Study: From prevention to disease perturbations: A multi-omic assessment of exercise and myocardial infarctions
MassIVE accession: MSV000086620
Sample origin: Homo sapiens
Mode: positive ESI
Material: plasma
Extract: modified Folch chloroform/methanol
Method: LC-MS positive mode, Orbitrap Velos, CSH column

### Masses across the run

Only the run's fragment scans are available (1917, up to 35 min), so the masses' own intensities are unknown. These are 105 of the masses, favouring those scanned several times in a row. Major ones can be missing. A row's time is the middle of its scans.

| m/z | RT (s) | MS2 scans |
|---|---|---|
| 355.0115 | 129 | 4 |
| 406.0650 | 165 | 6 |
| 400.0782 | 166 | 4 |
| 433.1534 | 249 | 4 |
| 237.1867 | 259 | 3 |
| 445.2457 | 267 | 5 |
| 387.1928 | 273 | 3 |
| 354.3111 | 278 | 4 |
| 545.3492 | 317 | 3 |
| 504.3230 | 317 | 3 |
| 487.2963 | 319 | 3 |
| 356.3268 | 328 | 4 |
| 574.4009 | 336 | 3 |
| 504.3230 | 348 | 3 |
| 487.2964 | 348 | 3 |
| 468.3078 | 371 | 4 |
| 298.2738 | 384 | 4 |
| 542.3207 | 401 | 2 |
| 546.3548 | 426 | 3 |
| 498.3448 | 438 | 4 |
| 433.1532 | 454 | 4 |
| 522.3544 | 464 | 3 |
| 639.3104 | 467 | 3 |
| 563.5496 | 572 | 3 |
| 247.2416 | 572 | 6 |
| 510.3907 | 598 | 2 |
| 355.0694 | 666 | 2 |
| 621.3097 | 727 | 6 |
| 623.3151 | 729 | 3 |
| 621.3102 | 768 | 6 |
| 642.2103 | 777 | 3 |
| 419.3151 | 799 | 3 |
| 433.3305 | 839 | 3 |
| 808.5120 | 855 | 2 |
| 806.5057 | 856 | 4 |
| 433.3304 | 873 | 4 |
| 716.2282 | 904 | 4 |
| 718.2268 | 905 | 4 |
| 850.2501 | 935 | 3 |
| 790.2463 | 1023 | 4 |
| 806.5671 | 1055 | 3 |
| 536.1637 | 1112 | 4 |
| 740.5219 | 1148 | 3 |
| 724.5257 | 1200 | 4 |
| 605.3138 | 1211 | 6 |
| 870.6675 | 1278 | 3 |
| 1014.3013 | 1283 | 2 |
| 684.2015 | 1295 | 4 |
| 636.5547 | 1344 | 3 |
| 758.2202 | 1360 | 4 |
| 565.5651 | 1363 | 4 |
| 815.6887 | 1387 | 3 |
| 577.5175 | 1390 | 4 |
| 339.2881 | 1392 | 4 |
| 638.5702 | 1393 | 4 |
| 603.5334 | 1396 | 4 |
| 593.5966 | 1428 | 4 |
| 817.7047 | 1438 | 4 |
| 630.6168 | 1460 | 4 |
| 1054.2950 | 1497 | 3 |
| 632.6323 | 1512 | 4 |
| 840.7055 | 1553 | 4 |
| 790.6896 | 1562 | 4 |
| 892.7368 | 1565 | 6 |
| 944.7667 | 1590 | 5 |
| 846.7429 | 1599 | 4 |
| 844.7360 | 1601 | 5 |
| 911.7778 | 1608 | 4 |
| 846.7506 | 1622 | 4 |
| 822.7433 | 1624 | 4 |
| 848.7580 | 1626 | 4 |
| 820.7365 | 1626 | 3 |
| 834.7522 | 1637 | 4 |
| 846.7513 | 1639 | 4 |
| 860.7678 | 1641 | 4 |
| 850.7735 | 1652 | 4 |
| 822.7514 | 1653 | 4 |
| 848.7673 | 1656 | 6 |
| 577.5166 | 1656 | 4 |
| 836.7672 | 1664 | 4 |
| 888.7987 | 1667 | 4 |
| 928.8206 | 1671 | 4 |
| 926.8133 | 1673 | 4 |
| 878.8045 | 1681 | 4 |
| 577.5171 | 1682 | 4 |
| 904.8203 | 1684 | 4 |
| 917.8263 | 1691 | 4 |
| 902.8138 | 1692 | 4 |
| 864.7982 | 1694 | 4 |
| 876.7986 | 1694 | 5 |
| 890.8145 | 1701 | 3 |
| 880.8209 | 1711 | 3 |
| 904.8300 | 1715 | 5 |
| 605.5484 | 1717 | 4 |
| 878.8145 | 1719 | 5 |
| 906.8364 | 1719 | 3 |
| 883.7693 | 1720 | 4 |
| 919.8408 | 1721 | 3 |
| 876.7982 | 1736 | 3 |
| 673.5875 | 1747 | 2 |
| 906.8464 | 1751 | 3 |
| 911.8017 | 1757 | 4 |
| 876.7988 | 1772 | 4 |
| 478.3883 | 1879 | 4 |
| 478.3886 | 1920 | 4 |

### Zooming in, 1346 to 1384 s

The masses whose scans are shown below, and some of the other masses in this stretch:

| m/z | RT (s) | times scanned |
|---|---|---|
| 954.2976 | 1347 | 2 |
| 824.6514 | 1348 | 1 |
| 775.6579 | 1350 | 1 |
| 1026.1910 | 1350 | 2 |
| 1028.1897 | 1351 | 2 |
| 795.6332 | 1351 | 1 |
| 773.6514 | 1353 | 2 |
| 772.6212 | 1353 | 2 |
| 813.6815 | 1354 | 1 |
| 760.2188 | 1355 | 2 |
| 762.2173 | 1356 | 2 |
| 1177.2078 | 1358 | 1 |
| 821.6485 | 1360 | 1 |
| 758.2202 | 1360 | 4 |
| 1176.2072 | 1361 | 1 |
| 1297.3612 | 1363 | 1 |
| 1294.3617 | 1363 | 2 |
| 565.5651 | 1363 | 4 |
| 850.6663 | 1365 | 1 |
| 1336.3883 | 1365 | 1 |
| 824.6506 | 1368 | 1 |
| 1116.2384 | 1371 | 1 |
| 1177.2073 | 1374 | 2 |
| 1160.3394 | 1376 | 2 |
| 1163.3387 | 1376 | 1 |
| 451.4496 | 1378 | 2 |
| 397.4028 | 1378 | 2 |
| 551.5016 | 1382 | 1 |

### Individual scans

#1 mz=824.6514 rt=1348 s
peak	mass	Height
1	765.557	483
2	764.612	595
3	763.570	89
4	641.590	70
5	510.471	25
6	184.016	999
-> Ion formula probably C48H91NO7P+. A better scan would help confirm this.

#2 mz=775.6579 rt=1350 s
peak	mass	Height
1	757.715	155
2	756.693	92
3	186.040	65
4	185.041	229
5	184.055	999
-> Ion formula probably C44H90N2O6P+. What was isolated is the M+2 isotope of that ion.

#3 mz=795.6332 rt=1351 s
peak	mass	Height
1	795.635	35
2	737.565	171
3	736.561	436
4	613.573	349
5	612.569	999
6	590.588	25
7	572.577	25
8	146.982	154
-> Likely formula C44H89N2O6P ([M+Na]+, ion C44H89N2NaO6P+). Confidence 0.78. Class: Sphingolipids.
Peaks: 146.982 C2H5NaO4P+ | 736.561 C41H80NNaO6P+ loss of C3H9N | 795.635 C44H89N2NaO6P+ (precursor)

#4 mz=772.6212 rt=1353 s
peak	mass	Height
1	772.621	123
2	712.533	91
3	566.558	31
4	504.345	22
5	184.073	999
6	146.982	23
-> Tentatively the lipid PC O-36:2 (C44H86NO7P, [M+H]+). Confidence 0.62.
Peaks: 184.073 C5H15NO4P+ | 772.621 C44H87NO7P+ (precursor)

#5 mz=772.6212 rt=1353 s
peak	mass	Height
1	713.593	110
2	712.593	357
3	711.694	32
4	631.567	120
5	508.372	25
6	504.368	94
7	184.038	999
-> Ion formula C44H87NO7P+; adduct and structure open. A better scan would help confirm this.

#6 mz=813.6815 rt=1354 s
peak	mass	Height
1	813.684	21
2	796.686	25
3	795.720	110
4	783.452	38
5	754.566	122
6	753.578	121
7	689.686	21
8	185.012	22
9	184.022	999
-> Ion formula C47H94N2O6P+; adduct and structure open. A better scan would help confirm this. Much of the strong signal is not assigned to this ion.

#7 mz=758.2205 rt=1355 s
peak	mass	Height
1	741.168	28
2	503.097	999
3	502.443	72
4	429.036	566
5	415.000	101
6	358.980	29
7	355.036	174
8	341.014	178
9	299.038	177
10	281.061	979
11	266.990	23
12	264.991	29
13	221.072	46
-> Likely siloxane background ion. A better scan would help confirm this. Confidence 0.93.

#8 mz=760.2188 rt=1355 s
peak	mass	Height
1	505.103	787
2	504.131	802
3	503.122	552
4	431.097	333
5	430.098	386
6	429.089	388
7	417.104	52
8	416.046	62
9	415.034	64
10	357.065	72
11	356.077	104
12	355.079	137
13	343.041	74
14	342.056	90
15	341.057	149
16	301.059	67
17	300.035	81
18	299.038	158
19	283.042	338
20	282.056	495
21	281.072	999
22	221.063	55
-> Likely siloxane background ion. A better scan would help confirm this. Confidence 0.93.

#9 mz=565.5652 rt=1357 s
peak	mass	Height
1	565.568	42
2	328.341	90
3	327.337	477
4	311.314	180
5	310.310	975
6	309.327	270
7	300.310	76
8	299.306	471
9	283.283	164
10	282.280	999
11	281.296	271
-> [M+H]+ of C36H72N2O2; probably N-[2-(hexadecanoylamino)ethyl]octadecanamide, CCCCCCCCCCCCCCCCCC(=O)NCCNC(=O)CCCCCCCCCCCCCCC or a near isomer. Confidence 0.73. Class: Fatty Acyls.
Peaks: 281.296 C18H37N2+ | 282.280 C18H36NO+ | 299.306 C18H39N2O+ | 309.327 C20H41N2+ | 310.310 C20H40NO+ | 327.337 C20H43N2O+ | 565.568 C36H73N2O2+ (precursor)

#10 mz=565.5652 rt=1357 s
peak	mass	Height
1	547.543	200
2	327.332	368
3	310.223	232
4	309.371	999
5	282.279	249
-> Ion formula C36H73N2O2+; adduct and structure open. A better scan would help confirm this. Much of the strong signal is not assigned to this ion.

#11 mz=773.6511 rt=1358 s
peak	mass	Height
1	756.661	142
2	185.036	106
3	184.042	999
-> Elutes with scan 3, and the two masses fit one molecule, C44H89N2O6P, as [M+Na]+ there and [M+H]+ here. So this ion is probably C44H90N2O6P+.

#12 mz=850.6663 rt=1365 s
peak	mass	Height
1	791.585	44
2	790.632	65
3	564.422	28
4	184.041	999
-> Ion formula C50H93NO7P+; adduct and structure open. A better scan would help confirm this.

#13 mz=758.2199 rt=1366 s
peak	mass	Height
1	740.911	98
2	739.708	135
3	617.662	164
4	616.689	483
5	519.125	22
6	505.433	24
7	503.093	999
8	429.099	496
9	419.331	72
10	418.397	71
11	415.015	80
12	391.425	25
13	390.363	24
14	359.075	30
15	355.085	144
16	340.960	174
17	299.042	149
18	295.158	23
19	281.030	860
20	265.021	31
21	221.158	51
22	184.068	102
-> Likely siloxane background ion. A better scan would help confirm this. Confidence 0.93.

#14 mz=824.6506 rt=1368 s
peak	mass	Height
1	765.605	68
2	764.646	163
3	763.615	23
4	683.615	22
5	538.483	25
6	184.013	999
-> Ion formula probably C48H91NO7P+. A better scan would help confirm this. Confidence 0.83.
Peaks: 764.646 C47H89O5P+•

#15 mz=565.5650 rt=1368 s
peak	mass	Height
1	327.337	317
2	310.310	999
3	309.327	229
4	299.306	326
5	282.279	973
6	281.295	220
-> [M+H]+ of C36H72N2O2; probably N-[2-(hexadecanoylamino)ethyl]octadecanamide, CCCCCCCCCCCCCCCCCC(=O)NCCNC(=O)CCCCCCCCCCCCCCC or a near isomer. Confidence 0.73.
Peaks: 281.295 C18H37N2+ | 282.279 C18H36NO+ | 299.306 C18H39N2O+ | 309.327 C20H41N2+ | 310.310 C20H40NO+ | 327.337 C20H43N2O+

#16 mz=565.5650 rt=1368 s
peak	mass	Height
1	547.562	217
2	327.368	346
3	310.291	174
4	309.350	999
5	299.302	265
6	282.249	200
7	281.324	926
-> Ion formula C36H73N2O2+; adduct and structure open. A better scan would help confirm this. Much of the strong signal is not assigned to this ion.

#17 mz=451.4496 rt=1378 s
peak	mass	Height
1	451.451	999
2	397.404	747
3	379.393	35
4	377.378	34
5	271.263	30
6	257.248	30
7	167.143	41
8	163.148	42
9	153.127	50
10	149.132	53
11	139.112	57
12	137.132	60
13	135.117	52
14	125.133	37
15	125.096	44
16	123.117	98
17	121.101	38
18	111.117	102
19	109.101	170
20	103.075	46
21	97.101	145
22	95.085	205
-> Ion formula probably C30H59O2+. This ion alone may not settle the call. Confidence 0.71.
Peaks: 95.085 C7H11+ | 97.101 C7H13+ | 103.075 C5H11O2+ | 109.101 C8H13+ | 111.117 C8H15+ | 121.101 C9H13+ | 123.117 C9H15+ | 125.096 C8H13O+ | 125.133 C9H17+ | 135.117 C10H15+ | 137.132 C10H17+ | 139.112 C9H15O+ | 149.132 C11H17+ | 153.127 C10H17O+ | 163.148 C12H19+ | 167.143 C11H19O+ | 257.248 C16H33O2+ | 271.263 C17H35O2+ | 377.378 C26H49O+ loss of C4H10O | 379.393 C26H51O+ loss of C4H8O | 397.404 C26H53O2+ loss of C4H6 | 451.451 C30H59O2+ (precursor)

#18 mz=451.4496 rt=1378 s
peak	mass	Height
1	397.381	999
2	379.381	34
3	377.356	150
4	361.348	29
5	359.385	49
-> Ion formula probably C30H59O2+. This ion alone may not settle the call. Much of the strong signal is not assigned to this ion.

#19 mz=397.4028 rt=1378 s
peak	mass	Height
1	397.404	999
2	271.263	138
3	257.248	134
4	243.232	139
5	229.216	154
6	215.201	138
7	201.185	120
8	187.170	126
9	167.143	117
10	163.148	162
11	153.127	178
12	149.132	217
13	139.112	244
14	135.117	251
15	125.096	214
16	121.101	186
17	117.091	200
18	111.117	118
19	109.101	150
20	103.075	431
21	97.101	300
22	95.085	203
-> Ion formula probably C26H53O2+. Confidence 0.85. Class: Fatty Acyls.
Peaks: 95.085 C7H11+ | 97.101 C7H13+ | 103.075 C5H11O2+ | 109.101 C8H13+ | 111.117 C8H15+ | 117.091 C6H13O2+ | 121.101 C9H13+ | 125.096 C8H13O+ | 135.117 C10H15+ | 139.112 C9H15O+ | 149.132 C11H17+ | 153.127 C10H17O+ | 163.148 C12H19+ | 167.143 C11H19O+ | 187.170 C11H23O2+ | 201.185 C12H25O2+ | 215.201 C13H27O2+ | 229.216 C14H29O2+ | 243.232 C15H31O2+ | 257.248 C16H33O2+ | 271.263 C17H35O2+ | 397.404 C26H53O2+ (precursor)

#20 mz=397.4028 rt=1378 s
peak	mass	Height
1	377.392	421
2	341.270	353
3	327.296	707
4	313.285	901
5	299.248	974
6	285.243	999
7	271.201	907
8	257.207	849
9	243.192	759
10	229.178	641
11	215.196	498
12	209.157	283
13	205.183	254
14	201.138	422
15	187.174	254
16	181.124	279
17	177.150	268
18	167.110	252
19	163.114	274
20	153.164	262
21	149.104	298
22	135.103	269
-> Ion formula probably C26H53O2+. Much of the strong signal is not assigned to this ion.

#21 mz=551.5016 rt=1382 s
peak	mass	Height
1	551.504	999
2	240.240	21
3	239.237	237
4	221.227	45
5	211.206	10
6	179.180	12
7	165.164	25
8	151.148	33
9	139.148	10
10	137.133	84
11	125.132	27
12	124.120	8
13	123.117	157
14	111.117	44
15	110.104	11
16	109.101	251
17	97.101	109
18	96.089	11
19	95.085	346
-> Ion formula C35H67O4+; adduct and structure open. Confidence 1.00. Class: Glycerolipids.
Peaks: 95.085 C7H11+ | 97.101 C7H13+ | 109.101 C8H13+ | 111.117 C8H15+ | 123.117 C9H15+ | 125.132 C9H17+ | 137.133 C10H17+ | 151.148 C11H19+ | 165.164 C12H21+ | 221.227 C16H29+ | 239.237 C16H31O+ | 551.504 C35H67O4+ (precursor)

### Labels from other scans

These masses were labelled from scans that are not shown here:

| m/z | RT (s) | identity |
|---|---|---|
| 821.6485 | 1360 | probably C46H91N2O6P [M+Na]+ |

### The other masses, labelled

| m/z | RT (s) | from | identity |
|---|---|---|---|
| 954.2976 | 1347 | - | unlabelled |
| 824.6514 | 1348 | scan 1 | tentatively C48H91NO7P+ |
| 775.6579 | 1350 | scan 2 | perhaps an isotope peak of C44H90N2O6P+ |
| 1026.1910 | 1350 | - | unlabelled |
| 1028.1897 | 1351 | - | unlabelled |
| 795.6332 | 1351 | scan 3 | probably C44H89N2O6P [M+Na]+ |
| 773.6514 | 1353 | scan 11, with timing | probably [M+H]+ of the molecule that gives 795.6332 (C44H89N2O6P) |
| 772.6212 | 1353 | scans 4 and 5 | tentatively PC O-36:2, C44H86NO7P [M+H]+ |
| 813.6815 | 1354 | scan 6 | probably C47H94N2O6P+ (the spectrum may be mixed) |
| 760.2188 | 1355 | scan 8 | probably a siloxane background ion |
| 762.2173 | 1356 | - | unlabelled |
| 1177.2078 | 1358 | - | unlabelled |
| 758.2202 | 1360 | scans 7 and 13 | probably a siloxane background ion |
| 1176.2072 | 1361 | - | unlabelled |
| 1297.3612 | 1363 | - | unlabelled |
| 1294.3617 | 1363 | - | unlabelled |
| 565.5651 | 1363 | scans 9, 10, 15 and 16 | likely N-[2-(hexadecanoylamino)ethyl]octadecanamide or an isomer, C36H72N2O2 [M+H]+, usually a lab contaminant |
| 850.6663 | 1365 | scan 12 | probably C50H93NO7P+ |
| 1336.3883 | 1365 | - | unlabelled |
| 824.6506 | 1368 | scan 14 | tentatively C48H91NO7P+ |
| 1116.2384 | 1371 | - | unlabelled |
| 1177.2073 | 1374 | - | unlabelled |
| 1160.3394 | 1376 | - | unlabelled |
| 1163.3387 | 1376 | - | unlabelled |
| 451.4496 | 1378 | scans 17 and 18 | tentatively C30H59O2+ |
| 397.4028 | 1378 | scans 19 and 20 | tentatively C26H53O2+ |
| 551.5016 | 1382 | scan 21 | C35H67O4+ |

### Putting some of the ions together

- At 1351 s, 2 masses probably come from one molecule, C44H89N2O6P: 795.6332 [M+Na]+ and 773.6514 [M+H]+.